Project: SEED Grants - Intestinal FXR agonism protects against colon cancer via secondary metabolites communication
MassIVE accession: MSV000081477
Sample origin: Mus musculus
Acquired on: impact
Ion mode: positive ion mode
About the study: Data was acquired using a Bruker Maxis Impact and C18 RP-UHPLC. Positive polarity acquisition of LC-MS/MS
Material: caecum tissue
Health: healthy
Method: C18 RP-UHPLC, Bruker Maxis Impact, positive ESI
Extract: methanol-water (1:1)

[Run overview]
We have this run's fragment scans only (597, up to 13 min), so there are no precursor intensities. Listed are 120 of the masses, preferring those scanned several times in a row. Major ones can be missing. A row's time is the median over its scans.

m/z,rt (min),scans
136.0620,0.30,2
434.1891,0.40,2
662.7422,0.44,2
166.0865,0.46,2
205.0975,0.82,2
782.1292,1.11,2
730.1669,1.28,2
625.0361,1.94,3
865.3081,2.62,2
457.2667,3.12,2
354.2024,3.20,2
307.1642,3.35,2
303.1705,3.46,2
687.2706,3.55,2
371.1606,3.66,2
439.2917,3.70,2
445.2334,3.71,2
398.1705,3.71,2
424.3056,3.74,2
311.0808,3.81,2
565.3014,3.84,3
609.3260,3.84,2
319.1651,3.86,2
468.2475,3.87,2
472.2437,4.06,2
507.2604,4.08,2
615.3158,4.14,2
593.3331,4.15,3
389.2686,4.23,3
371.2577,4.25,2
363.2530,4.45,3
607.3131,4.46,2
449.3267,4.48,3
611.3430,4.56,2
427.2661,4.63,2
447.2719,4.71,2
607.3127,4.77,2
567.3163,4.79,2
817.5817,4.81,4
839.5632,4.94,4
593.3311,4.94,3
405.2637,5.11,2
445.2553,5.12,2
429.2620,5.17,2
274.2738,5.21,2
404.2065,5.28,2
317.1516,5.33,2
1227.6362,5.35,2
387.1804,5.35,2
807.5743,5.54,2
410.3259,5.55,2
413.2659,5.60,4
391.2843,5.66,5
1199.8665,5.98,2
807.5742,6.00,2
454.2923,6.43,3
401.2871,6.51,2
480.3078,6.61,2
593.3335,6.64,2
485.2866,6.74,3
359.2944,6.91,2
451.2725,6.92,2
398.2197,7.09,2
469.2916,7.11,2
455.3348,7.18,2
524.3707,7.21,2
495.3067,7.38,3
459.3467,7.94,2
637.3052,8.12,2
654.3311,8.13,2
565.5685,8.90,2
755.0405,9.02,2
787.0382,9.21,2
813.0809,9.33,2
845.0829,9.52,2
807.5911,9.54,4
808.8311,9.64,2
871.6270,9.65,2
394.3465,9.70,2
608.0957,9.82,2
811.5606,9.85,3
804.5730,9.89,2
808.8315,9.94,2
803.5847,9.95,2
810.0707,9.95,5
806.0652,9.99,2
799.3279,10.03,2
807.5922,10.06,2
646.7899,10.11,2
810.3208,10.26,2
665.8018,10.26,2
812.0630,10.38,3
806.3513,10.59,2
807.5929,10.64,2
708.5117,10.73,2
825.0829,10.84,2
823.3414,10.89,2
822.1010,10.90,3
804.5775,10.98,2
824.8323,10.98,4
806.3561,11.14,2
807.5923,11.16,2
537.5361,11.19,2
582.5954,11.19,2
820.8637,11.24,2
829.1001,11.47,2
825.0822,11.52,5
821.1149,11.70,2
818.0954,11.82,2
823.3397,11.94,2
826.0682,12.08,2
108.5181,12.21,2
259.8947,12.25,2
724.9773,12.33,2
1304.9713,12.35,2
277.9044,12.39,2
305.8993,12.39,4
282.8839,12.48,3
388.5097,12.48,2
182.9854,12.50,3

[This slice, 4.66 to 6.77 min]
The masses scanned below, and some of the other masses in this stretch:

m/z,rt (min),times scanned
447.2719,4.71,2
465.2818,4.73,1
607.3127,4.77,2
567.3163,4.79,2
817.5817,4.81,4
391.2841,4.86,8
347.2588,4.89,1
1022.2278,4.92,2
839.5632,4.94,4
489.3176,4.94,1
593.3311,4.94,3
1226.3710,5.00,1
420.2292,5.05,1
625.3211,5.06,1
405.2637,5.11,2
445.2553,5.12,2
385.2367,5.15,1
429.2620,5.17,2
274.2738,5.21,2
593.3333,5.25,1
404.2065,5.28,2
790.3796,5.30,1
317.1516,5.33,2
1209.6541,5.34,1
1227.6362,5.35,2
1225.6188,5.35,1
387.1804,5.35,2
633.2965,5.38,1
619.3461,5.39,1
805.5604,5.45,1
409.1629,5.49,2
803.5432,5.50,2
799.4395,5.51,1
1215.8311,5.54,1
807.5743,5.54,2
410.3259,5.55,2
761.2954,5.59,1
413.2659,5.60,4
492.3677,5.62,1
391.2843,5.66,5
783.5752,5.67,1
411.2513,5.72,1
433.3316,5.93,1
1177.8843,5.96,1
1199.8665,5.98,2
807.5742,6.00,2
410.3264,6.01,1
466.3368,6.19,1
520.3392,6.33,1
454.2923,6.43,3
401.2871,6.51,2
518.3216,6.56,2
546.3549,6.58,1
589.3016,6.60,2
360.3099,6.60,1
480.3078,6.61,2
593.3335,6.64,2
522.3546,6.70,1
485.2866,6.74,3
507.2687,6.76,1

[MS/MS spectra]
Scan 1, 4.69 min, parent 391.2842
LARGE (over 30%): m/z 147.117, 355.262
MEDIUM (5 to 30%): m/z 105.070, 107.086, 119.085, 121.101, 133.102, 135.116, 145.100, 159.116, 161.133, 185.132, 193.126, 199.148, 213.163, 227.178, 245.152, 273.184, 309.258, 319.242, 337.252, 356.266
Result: [M+H-H2O]+, C24H40O5, OC1CCC2(C)C(C1)CC(O)C1C2CC(O)C2(C)C(C(C)CCC(=O)O)CCC12, cholic acid [level 2] Ambiguous: 6a,12a-Dihydroxylithocholic acid (CC(CCC(=O)O)C1CCC2C3CC(O)C4CC(O)CCC4(C)C3CC(O)C12C) fits too. (Lipids and lipid-like molecules > Steroids and steroid derivatives).
Peak assignments:
  m/z 105.070 C8H9+
  m/z 107.086 C8H11+
  m/z 119.085 C9H11+
  m/z 121.101 C9H13+
  m/z 133.102 C10H13+
  m/z 145.100 C11H13+
  m/z 147.117 C11H15+
  m/z 159.116 C12H15+
  m/z 161.133 C12H17+
  m/z 185.132 C14H17+
  m/z 199.148 C15H19+
  m/z 213.163 C16H21+
  m/z 273.184 C18H25O2+
  m/z 309.258 C23H33+
  m/z 319.242 C24H31+
  m/z 337.252 C24H33O+ loss of 3 H2O

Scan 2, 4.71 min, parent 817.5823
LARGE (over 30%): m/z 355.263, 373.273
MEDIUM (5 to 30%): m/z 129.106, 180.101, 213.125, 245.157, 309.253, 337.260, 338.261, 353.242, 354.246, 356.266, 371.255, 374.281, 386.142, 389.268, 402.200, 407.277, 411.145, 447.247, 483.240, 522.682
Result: Elutes with scan 1, and together they fit one molecule, C24H40O5, as [M+H-H2O]+ there and [2M+H]+ here. The ion is then C48H81O10+.
Peak assignments:
  m/z 338.261 C24H34O+•
  m/z 355.263 C24H35O2+
  m/z 373.273 C24H37O3+
  m/z 374.281 C24H38O3+•
  m/z 389.268 C24H37O4+
  m/z 411.145 C23H23O7+

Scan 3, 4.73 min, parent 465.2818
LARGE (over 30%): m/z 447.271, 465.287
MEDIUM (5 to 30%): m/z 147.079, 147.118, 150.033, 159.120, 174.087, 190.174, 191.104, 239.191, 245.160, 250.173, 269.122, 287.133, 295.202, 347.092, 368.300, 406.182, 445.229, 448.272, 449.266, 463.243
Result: Mass differences fit H2O to 447.271. Low-mass fragments fit 174.087 C6H12N3O3+.

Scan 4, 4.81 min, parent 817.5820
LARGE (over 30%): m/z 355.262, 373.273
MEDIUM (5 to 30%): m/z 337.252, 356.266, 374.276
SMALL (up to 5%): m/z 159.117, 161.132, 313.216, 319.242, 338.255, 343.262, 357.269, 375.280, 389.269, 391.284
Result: Appears at about the same time as scan 1, and together they fit one molecule, C24H40O5, as [M+H-H2O]+ there and [2M+H]+ here. So this ion is probably C48H81O10+.
Peak assignments:
  m/z 159.117 C12H15+
  m/z 337.252 C24H33O+
  m/z 355.262 C24H35O2+
  m/z 373.273 C24H37O3+

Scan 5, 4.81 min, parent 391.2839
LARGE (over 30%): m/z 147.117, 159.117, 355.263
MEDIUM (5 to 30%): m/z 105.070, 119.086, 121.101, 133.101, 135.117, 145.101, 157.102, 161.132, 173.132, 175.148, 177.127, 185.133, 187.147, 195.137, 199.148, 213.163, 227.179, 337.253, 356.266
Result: Ion formula C24H39O4+; adduct and structure open. (p = 1.00). Likely class: Steroids and steroid derivatives.
Peak assignments:
  m/z 105.070 C8H9+
  m/z 119.086 C9H11+
  m/z 121.101 C9H13+
  m/z 133.101 C10H13+
  m/z 135.117 C10H15+
  m/z 145.101 C11H13+
  m/z 147.117 C11H15+
  m/z 157.102 C12H13+
  m/z 159.117 C12H15+
  m/z 161.132 C12H17+
  m/z 173.132 C13H17+
  m/z 175.148 C13H19+
  m/z 177.127 C12H17O+
  m/z 185.133 C14H17+
  m/z 187.147 C14H19+
  m/z 199.148 C15H19+
  m/z 213.163 C16H21+
  m/z 227.179 C17H23+
  m/z 337.253 C24H33O+ loss of 3 H2O
  m/z 355.263 C24H35O2+ loss of 2 H2O

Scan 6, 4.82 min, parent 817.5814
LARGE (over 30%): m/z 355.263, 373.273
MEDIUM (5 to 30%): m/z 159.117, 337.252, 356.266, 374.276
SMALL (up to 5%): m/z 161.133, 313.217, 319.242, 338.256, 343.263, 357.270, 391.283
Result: Comes out with scan 1, and together they fit one molecule, C24H40O5, as [M+H-H2O]+ there and [2M+H]+ here. So this ion is probably C48H81O10+.
Peak assignments:
  m/z 159.117 C12H15+
  m/z 337.252 C24H33O+
  m/z 355.263 C24H35O2+
  m/z 373.273 C24H37O3+

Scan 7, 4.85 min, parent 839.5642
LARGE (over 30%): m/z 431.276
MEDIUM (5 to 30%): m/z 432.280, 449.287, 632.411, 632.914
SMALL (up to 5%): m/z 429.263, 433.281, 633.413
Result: Elutes with scan 1, and together they fit one molecule, C24H40O5, as [M+H-H2O]+ there and [2M+Na]+ here. The ion is then C48H80NaO10+.
Peak assignments:
  m/z 431.276 C24H40NaO5+
  m/z 449.287 C24H42NaO6+

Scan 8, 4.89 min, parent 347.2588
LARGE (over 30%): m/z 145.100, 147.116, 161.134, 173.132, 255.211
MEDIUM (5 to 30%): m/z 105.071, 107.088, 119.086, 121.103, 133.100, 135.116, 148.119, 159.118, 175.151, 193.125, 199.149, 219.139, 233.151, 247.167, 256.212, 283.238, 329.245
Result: Low-mass fragments fit 173.132 C13H17+.

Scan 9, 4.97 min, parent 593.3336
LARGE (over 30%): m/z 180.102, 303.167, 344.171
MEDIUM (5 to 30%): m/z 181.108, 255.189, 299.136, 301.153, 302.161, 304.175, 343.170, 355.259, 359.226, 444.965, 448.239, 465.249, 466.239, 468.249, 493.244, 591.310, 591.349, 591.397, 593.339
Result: Likely formula C33H44N4O6 ([M+H]+, ion C33H45N4O6+). (p = 0.90). Likely class: Tetrapyrroles and derivatives.
Peak assignments:
  m/z 180.102 C10H14NO2+
  m/z 301.153 C14H23NO6+•
  m/z 302.161 C14H24NO6+
  m/z 303.167 C12H23N4O5+
  m/z 304.175 C14H26NO6+
  m/z 343.170 C24H23O2+
  m/z 355.259 C19H35N2O4+
  m/z 448.239 C30H30N3O+
  m/z 465.249 C26H33N4O4+
  m/z 466.239 C31H32NO3+
  m/z 468.249 C26H34N3O5+
  m/z 493.244 C27H33N4O5+
  m/z 593.339 C33H45N4O6+ precursor
Candidates for C33H44N4O6 [M+H]+, with the chance of each:
  Urobilinogen, CCC1=C(C)C(Cc2[nH]c(Cc3[nH]c(CC4NC(=O)C(C)=C4CC)c(C)c3CCC(=O)O)c(CCC(=O)O)c2C)NC1=O, p=47%
  CCC1=C(C)C(Cc2[nH]c(Cc3[nH]c(CC4NC(=O)C(CC)=C4C)c(C)c3CCC(=O)O)c(CCC(=O)O)c2C)NC1=O, p=14%
  not listed, p=39%

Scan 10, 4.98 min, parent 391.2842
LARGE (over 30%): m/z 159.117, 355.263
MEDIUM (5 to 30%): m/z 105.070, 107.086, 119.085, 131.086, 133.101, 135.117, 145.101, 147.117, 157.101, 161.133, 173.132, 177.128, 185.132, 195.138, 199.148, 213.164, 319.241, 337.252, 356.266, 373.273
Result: Ion formula C24H39O4+; adduct and structure open. (p = 1.00). Likely class: Steroids and steroid derivatives.
Peak assignments:
  m/z 105.070 C8H9+
  m/z 107.086 C8H11+
  m/z 119.085 C9H11+
  m/z 131.086 C10H11+
  m/z 133.101 C10H13+
  m/z 135.117 C10H15+
  m/z 145.101 C11H13+
  m/z 147.117 C11H15+
  m/z 157.101 C12H13+
  m/z 159.117 C12H15+
  m/z 161.133 C12H17+
  m/z 173.132 C13H17+
  m/z 177.128 C12H17O+
  m/z 185.132 C14H17+
  m/z 195.138 C12H19O2+
  m/z 199.148 C15H19+
  m/z 213.164 C16H21+
  m/z 319.241 C24H31+
  m/z 337.252 C24H33O+ loss of 3 H2O
  m/z 355.263 C24H35O2+ loss of 2 H2O
  m/z 373.273 C24H37O3+ loss of H2O

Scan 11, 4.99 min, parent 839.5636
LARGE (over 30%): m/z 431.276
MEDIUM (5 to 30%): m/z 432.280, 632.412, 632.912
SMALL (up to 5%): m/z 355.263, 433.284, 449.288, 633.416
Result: This mass peaks at the same time as that of scan 1, and the two masses fit one molecule, C24H40O5, as [M+H-H2O]+ there and [2M+Na]+ here. So this ion is probably C48H80NaO10+.
Peak assignments:
  m/z 431.276 C24H40NaO5+
  m/z 449.288 C24H42NaO6+

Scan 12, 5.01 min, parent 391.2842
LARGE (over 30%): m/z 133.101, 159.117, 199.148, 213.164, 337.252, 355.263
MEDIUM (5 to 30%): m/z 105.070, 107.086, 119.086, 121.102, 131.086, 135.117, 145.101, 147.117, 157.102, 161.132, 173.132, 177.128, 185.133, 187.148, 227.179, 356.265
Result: Ion formula C24H39O4+; adduct and structure open. (p = 1.00). Likely class: Steroids and steroid derivatives.
Peak assignments:
  m/z 105.070 C8H9+
  m/z 107.086 C8H11+
  m/z 119.086 C9H11+
  m/z 131.086 C10H11+
  m/z 133.101 C10H13+
  m/z 135.117 C10H15+
  m/z 145.101 C11H13+
  m/z 147.117 C11H15+
  m/z 157.102 C12H13+
  m/z 159.117 C12H15+
  m/z 161.132 C12H17+
  m/z 173.132 C13H17+
  m/z 177.128 C12H17O+
  m/z 185.133 C14H17+
  m/z 187.148 C14H19+
  m/z 199.148 C15H19+
  m/z 213.164 C16H21+
  m/z 227.179 C17H23+
  m/z 337.252 C24H33O+ loss of 3 H2O
  m/z 355.263 C24H35O2+ loss of 2 H2O

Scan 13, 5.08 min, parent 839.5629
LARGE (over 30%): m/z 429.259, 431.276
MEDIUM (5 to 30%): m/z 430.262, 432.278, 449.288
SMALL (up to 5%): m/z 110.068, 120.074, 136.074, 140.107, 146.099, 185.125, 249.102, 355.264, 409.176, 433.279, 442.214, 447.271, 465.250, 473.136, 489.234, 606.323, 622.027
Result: This mass peaks at the same time as that of scan 1, and the two masses fit one molecule, C24H40O5, as [M+H-H2O]+ there and [2M+Na]+ here. That would make the ion C48H80NaO10+.
Peak assignments:
  m/z 429.259 C33H33+
  m/z 431.276 C24H40NaO5+
  m/z 447.271 C24H40NaO6+

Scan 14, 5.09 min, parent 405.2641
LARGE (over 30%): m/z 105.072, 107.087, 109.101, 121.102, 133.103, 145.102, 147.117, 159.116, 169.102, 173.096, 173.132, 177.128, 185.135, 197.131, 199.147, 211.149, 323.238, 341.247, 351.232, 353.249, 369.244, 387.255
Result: Ion formula C24H37O5+; adduct and structure open. (p = 0.99). Likely class: Steroids and steroid derivatives.
Peak assignments:
  m/z 109.101 C8H13+
  m/z 121.102 C9H13+
  m/z 145.102 C11H13+
  m/z 147.117 C11H15+
  m/z 159.116 C12H15+
  m/z 169.102 C13H13+
  m/z 173.096 C12H13O+
  m/z 173.132 C13H17+
  m/z 177.128 C12H17O+
  m/z 211.149 C16H19+
  m/z 323.238 C23H31O+
  m/z 341.247 C23H33O2+ loss of CH2O2 + H2O
  m/z 351.232 C24H31O2+ loss of 3 H2O
  m/z 369.244 C24H33O3+ loss of 2 H2O

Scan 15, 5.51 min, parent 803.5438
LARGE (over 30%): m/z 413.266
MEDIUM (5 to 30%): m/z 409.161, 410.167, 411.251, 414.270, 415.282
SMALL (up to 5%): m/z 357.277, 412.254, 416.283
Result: Ion formula C48H76NaO8+; adduct and structure open. (p = 1.00). Likely class: Steroids and steroid derivatives.
Peak assignments:
  m/z 409.161 C22H26NaO6+
  m/z 411.251 C24H36NaO4+
  m/z 413.266 C24H38NaO4+
  m/z 415.282 C24H40NaO4+

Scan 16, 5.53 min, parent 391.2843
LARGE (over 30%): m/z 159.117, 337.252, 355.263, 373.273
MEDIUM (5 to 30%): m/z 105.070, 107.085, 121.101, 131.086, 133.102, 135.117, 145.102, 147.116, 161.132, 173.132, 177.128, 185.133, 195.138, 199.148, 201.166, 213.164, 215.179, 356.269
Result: Likely formula C24H38O4 ([M+H]+, ion C24H39O4+). (p = 0.80). Likely class: Steroids and steroid derivatives.
Peak assignments:
  m/z 105.070 C8H9+
  m/z 107.085 C8H11+
  m/z 121.101 C9H13+
  m/z 131.086 C10H11+
  m/z 133.102 C10H13+
  m/z 135.117 C10H15+
  m/z 145.102 C11H13+
  m/z 147.116 C11H15+
  m/z 159.117 C12H15+
  m/z 161.132 C12H17+
  m/z 173.132 C13H17+
  m/z 177.128 C12H17O+
  m/z 185.133 C14H17+
  m/z 195.138 C12H19O2+
  m/z 199.148 C15H19+
  m/z 213.164 C16H21+
  m/z 215.179 C16H23+
  m/z 337.252 C24H33O+ loss of 3 H2O
  m/z 355.263 C24H35O2+ loss of 2 H2O
  m/z 373.273 C24H37O3+ loss of H2O
Candidates, with the chance of each:
  CC(CCC(=O)O)C1CCC2C3CC(=O)C4CC(O)CCC4(C)C3CCC12C as [M+H]+, p=16%
  3beta,7beta-Dihydroxychol-5-en-24-oic Acid, CC(CCC(=O)O)C1CCC2C3C(O)C=C4CC(O)CCC4(C)C3CCC12C as [M+H]+, p=6%
  Muricholic acid, CC(CCC(=O)O)C1CCC2C3C(O)C(O)C4CC(O)CCC4(C)C3CCC12C as [M+H-H2O]+, p=4%
  12alpha-hydroxy-3-oxo-5beta-cholan-24-oate, CC(CCC(=O)O)C1CCC2C3CCC4CC(=O)CCC4(C)C3CC(O)C12C as [M+H]+, p=4%
  not listed, p=70%

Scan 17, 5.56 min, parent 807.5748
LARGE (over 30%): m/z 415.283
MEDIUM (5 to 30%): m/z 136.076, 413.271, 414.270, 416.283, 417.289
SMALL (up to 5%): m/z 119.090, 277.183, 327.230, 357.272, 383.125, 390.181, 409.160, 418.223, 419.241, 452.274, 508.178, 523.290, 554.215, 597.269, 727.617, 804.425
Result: Ion formula C48H80NaO8+; adduct and structure open. (p = 0.98).
Peak assignments:
  m/z 415.283 C24H40NaO4+

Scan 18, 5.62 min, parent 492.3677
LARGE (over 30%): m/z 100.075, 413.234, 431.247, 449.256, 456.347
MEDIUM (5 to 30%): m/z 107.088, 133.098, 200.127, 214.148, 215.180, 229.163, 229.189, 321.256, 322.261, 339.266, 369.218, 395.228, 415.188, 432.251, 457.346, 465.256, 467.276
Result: Ion formula C29H50NO5+; adduct and structure open. Much of the strong signal is not assigned to this ion.

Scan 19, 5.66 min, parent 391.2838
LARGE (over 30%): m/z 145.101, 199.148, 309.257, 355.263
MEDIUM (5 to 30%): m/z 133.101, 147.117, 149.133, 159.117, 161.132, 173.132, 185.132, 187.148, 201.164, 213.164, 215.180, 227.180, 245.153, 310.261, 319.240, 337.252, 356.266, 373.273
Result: Putatively 12-Ketolithocholic acid (C24H38O4, [M+H]+): CC(CCC(=O)O)C1CCC2C3CCC4CC(O)CCC4(C)C3CC(=O)C12C. Belongs to Lipids and lipid-like molecules / Steroids and steroid derivatives.
Peak assignments:
  m/z 133.101 C10H13+
  m/z 145.101 C11H13+
  m/z 147.117 C11H15+
  m/z 149.133 C11H17+
  m/z 159.117 C12H15+
  m/z 161.132 C12H17+
  m/z 173.132 C13H17+
  m/z 185.132 C14H17+
  m/z 187.148 C14H19+
  m/z 199.148 C15H19+
  m/z 201.164 C15H21+
  m/z 213.164 C16H21+
  m/z 215.180 C16H23+
  m/z 227.180 C17H23+
  m/z 245.153 C16H21O2+
  m/z 309.257 C23H33+
  m/z 337.252 C24H33O+ loss of 3 H2O
  m/z 355.263 C24H35O2+ loss of 2 H2O
  m/z 373.273 C24H37O3+ loss of H2O

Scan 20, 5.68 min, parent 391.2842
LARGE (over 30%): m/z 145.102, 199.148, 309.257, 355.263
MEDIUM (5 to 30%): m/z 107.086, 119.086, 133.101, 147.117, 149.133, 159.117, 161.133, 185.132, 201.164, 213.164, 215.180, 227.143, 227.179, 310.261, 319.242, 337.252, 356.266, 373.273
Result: Neutral formula C24H38O4 ([M+H]+); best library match 12-Ketolithocholic acid, SMILES CC(CCC(=O)O)C1CCC2C3CCC4CC(O)CCC4(C)C3CC(=O)C12C. (Lipids and lipid-like molecules > Steroids and steroid derivatives).
Peak assignments:
  m/z 107.086 C8H11+
  m/z 119.086 C9H11+
  m/z 133.101 C10H13+
  m/z 145.102 C11H13+
  m/z 147.117 C11H15+
  m/z 149.133 C11H17+
  m/z 159.117 C12H15+
  m/z 161.133 C12H17+
  m/z 185.132 C14H17+
  m/z 199.148 C15H19+
  m/z 201.164 C15H21+
  m/z 213.164 C16H21+
  m/z 215.180 C16H23+
  m/z 227.179 C17H23+
  m/z 309.257 C23H33+
  m/z 319.242 C24H31+
  m/z 337.252 C24H33O+ loss of 3 H2O
  m/z 355.263 C24H35O2+ loss of 2 H2O
  m/z 373.273 C24H37O3+ loss of H2O

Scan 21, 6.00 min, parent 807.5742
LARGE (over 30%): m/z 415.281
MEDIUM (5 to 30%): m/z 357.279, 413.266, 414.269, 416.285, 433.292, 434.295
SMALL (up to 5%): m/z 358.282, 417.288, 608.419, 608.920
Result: Ion formula C48H80NaO8+; adduct and structure open. (p = 1.00). Likely class: Steroids and steroid derivatives.
Peak assignments:
  m/z 357.279 C24H37O2+
  m/z 413.266 C24H38NaO4+
  m/z 415.281 C24H40NaO4+
  m/z 433.292 C24H42NaO5+

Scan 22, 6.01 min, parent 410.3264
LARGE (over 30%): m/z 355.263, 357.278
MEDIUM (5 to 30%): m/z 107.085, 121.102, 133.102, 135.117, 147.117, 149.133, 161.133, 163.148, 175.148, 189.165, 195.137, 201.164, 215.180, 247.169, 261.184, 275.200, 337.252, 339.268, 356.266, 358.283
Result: [M+NH4]+ of C24H40O4; probably ChenoDeoxyCholic acid, CC(CCC(=O)O)C1CCC2C3C(O)CC4CC(O)CCC4(C)C3CCC12C or a near isomer. (p = 0.80). Likely class: Steroids and steroid derivatives.
Peak assignments:
  m/z 107.085 C8H11+
  m/z 121.102 C9H13+
  m/z 133.102 C10H13+
  m/z 135.117 C10H15+
  m/z 147.117 C11H15+
  m/z 149.133 C11H17+
  m/z 161.133 C12H17+
  m/z 163.148 C12H19+
  m/z 175.148 C13H19+
  m/z 189.165 C14H21+
  m/z 195.137 C12H19O2+
  m/z 201.164 C15H21+
  m/z 215.180 C16H23+
  m/z 339.268 C24H35O+
  m/z 357.278 C24H37O2+ loss of 2 H2O + NH3

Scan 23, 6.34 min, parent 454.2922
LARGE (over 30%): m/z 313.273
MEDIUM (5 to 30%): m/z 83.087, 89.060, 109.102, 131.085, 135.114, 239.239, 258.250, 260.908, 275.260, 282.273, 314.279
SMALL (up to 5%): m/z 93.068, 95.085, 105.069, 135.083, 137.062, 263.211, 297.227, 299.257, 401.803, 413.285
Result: [M+H]+ of LPE 16:0, C21H44NO7P (rule-based lipid annotation).
Peak assignments:
  m/z 89.060 C4H9O2+
  m/z 95.085 C7H11+
  m/z 105.069 C8H9+
  m/z 109.102 C8H13+
  m/z 131.085 C10H11+
  m/z 299.257 C18H35O3+
  m/z 313.273 C19H37O3+

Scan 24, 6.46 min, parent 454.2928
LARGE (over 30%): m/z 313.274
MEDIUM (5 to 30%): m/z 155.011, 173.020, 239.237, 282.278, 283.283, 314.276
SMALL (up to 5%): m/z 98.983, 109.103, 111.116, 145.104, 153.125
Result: lysophosphatidylethanolamine; LPE 16:0; C21H44NO7P; [M+H]+. The spectrum gives chain length, not branching or attachment site.
Peak assignments:
  m/z 155.011 C3H8O5P+
  m/z 173.020 C3H10O6P+
  m/z 239.237 C16H31O+
  m/z 282.278 C18H36NO+
  m/z 313.274 C19H37O3+

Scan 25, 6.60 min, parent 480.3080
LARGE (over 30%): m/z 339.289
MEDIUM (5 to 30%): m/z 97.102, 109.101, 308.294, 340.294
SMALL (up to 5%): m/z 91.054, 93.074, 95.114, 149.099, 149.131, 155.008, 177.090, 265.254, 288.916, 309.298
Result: Level 3: LPE 18:1 | C23H46NO7P | [M+H]+.
Peak assignments:
  m/z 97.102 C7H13+
  m/z 109.101 C8H13+
  m/z 308.294 C20H38NO+
  m/z 339.289 C21H39O3+

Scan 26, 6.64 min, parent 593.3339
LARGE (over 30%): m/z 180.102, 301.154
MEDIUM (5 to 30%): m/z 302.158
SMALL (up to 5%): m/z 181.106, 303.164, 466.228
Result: Ion formula C33H45N4O6+; adduct and structure open. (p = 1.00). Likely class: Tetrapyrroles and derivatives.
Peak assignments:
  m/z 180.102 C10H14NO2+
  m/z 301.154 C17H21N2O3+

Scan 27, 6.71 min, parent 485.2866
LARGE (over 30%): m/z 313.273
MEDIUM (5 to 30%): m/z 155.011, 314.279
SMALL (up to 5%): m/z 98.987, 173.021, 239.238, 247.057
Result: [M+H]+ of LPG 16:0, C22H45O9P; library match, given at the level the spectrum supports. Compound class: lysophosphatidylglycerol.
Peak assignments:
  m/z 155.011 C3H8O5P+
  m/z 173.021 C3H10O6P+
  m/z 239.238 C16H31O+
  m/z 313.273 C19H37O3+

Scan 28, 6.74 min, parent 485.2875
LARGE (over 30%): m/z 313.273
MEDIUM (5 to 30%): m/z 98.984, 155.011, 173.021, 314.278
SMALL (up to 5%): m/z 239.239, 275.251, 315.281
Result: Lipid LPG 16:0 (C22H45O9P, [M+H]+), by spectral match. Belongs to lysophosphatidylglycerol.
Peak assignments:
  m/z 155.011 C3H8O5P+
  m/z 173.021 C3H10O6P+
  m/z 313.273 C19H37O3+

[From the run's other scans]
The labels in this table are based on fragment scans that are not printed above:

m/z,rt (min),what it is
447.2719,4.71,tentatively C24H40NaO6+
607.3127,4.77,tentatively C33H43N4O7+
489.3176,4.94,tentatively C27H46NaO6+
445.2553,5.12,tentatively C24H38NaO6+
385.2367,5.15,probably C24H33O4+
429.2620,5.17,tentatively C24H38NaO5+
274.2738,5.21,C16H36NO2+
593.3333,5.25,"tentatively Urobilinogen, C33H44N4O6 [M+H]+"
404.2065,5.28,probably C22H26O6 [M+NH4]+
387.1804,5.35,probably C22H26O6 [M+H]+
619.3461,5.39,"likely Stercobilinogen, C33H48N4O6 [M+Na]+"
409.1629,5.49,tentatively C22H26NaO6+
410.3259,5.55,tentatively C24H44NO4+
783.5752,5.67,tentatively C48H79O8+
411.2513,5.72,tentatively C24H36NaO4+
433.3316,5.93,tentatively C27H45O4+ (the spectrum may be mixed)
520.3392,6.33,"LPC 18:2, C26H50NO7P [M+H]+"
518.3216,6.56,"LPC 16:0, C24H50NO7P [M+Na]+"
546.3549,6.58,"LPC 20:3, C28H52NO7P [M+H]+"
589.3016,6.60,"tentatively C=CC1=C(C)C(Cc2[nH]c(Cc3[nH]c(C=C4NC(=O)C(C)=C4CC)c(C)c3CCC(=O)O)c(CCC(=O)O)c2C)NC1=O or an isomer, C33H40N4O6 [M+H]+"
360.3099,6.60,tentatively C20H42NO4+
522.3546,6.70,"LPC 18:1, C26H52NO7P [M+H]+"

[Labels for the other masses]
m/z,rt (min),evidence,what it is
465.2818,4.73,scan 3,unassigned
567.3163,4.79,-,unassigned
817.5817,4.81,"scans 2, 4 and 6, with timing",probably [2M+H]+ of the molecule that gives 391.2841 (putatively cholic acid or an isomer)
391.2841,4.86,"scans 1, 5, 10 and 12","putatively cholic acid or an isomer, C24H40O5 [M+H-H2O]+"
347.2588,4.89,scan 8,unassigned
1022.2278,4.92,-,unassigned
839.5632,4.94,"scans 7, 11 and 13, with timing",probably [2M+Na]+ of the molecule that gives 391.2841 (putatively cholic acid or an isomer)
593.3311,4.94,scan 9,probably C33H44N4O6 [M+H]+
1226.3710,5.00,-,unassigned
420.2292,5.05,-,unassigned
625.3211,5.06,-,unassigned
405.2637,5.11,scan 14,C24H37O5+
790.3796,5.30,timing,probably [2M+NH4]+ of the molecule that gives 387.1804 (C22H26O6)
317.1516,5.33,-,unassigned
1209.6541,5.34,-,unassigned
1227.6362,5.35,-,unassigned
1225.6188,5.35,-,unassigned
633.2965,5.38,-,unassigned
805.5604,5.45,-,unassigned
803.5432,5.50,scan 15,C48H76NaO8+
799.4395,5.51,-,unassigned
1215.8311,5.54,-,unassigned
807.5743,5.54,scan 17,C48H80NaO8+
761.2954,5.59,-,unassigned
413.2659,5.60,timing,probably [M+Na]+ of the molecule that gives 391.2843 (putatively 12-Ketolithocholic acid)
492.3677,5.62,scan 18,probably C29H50NO5+ (the spectrum may be mixed)
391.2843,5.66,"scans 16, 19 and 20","putatively 12-Ketolithocholic acid, C24H38O4 [M+H]+"
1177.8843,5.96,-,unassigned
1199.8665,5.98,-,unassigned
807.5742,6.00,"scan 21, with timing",probably [2M+Na]+ of the molecule that gives 410.3264 (likely ChenoDeoxyCholic acid or an isomer)
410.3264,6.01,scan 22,"likely ChenoDeoxyCholic acid or an isomer, C24H40O4 [M+NH4]+"
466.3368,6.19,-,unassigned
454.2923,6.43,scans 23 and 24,"LPE 16:0, C21H44NO7P [M+H]+"
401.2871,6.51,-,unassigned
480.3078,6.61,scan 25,"LPE 18:1, C23H46NO7P [M+H]+"
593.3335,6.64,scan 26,C33H45N4O6+
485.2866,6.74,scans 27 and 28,"putatively LPG 16:0, C22H45O9P [M+H]+"
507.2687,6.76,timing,probably [M+Na]+ of the molecule that gives 485.2866 (putatively LPG 16:0)

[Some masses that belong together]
- At 4.86 min, 3 masses probably come from one molecule, putatively cholic acid or an isomer (C24H40O5): 391.2841 [M+H-H2O]+, 817.5817 [2M+H]+ and 839.5632 [2M+Na]+.
- At 5.35 min, 2 masses probably come from one molecule, C22H26O6: 387.1804 [M+H]+ and 790.3796 [2M+NH4]+.
- At 5.66 min, 2 masses probably come from one molecule, putatively 12-Ketolithocholic acid (C24H38O4): 391.2843 [M+H]+ and 413.2659 [M+Na]+.
- At 6.01 min, 2 masses probably come from one molecule, likely ChenoDeoxyCholic acid or an isomer (C24H40O4): 410.3264 [M+NH4]+ and 807.5742 [2M+Na]+.
- At 6.74 min, 2 masses probably come from one molecule, putatively LPG 16:0 (C22H45O9P): 485.2866 [M+H]+ and 507.2687 [M+Na]+.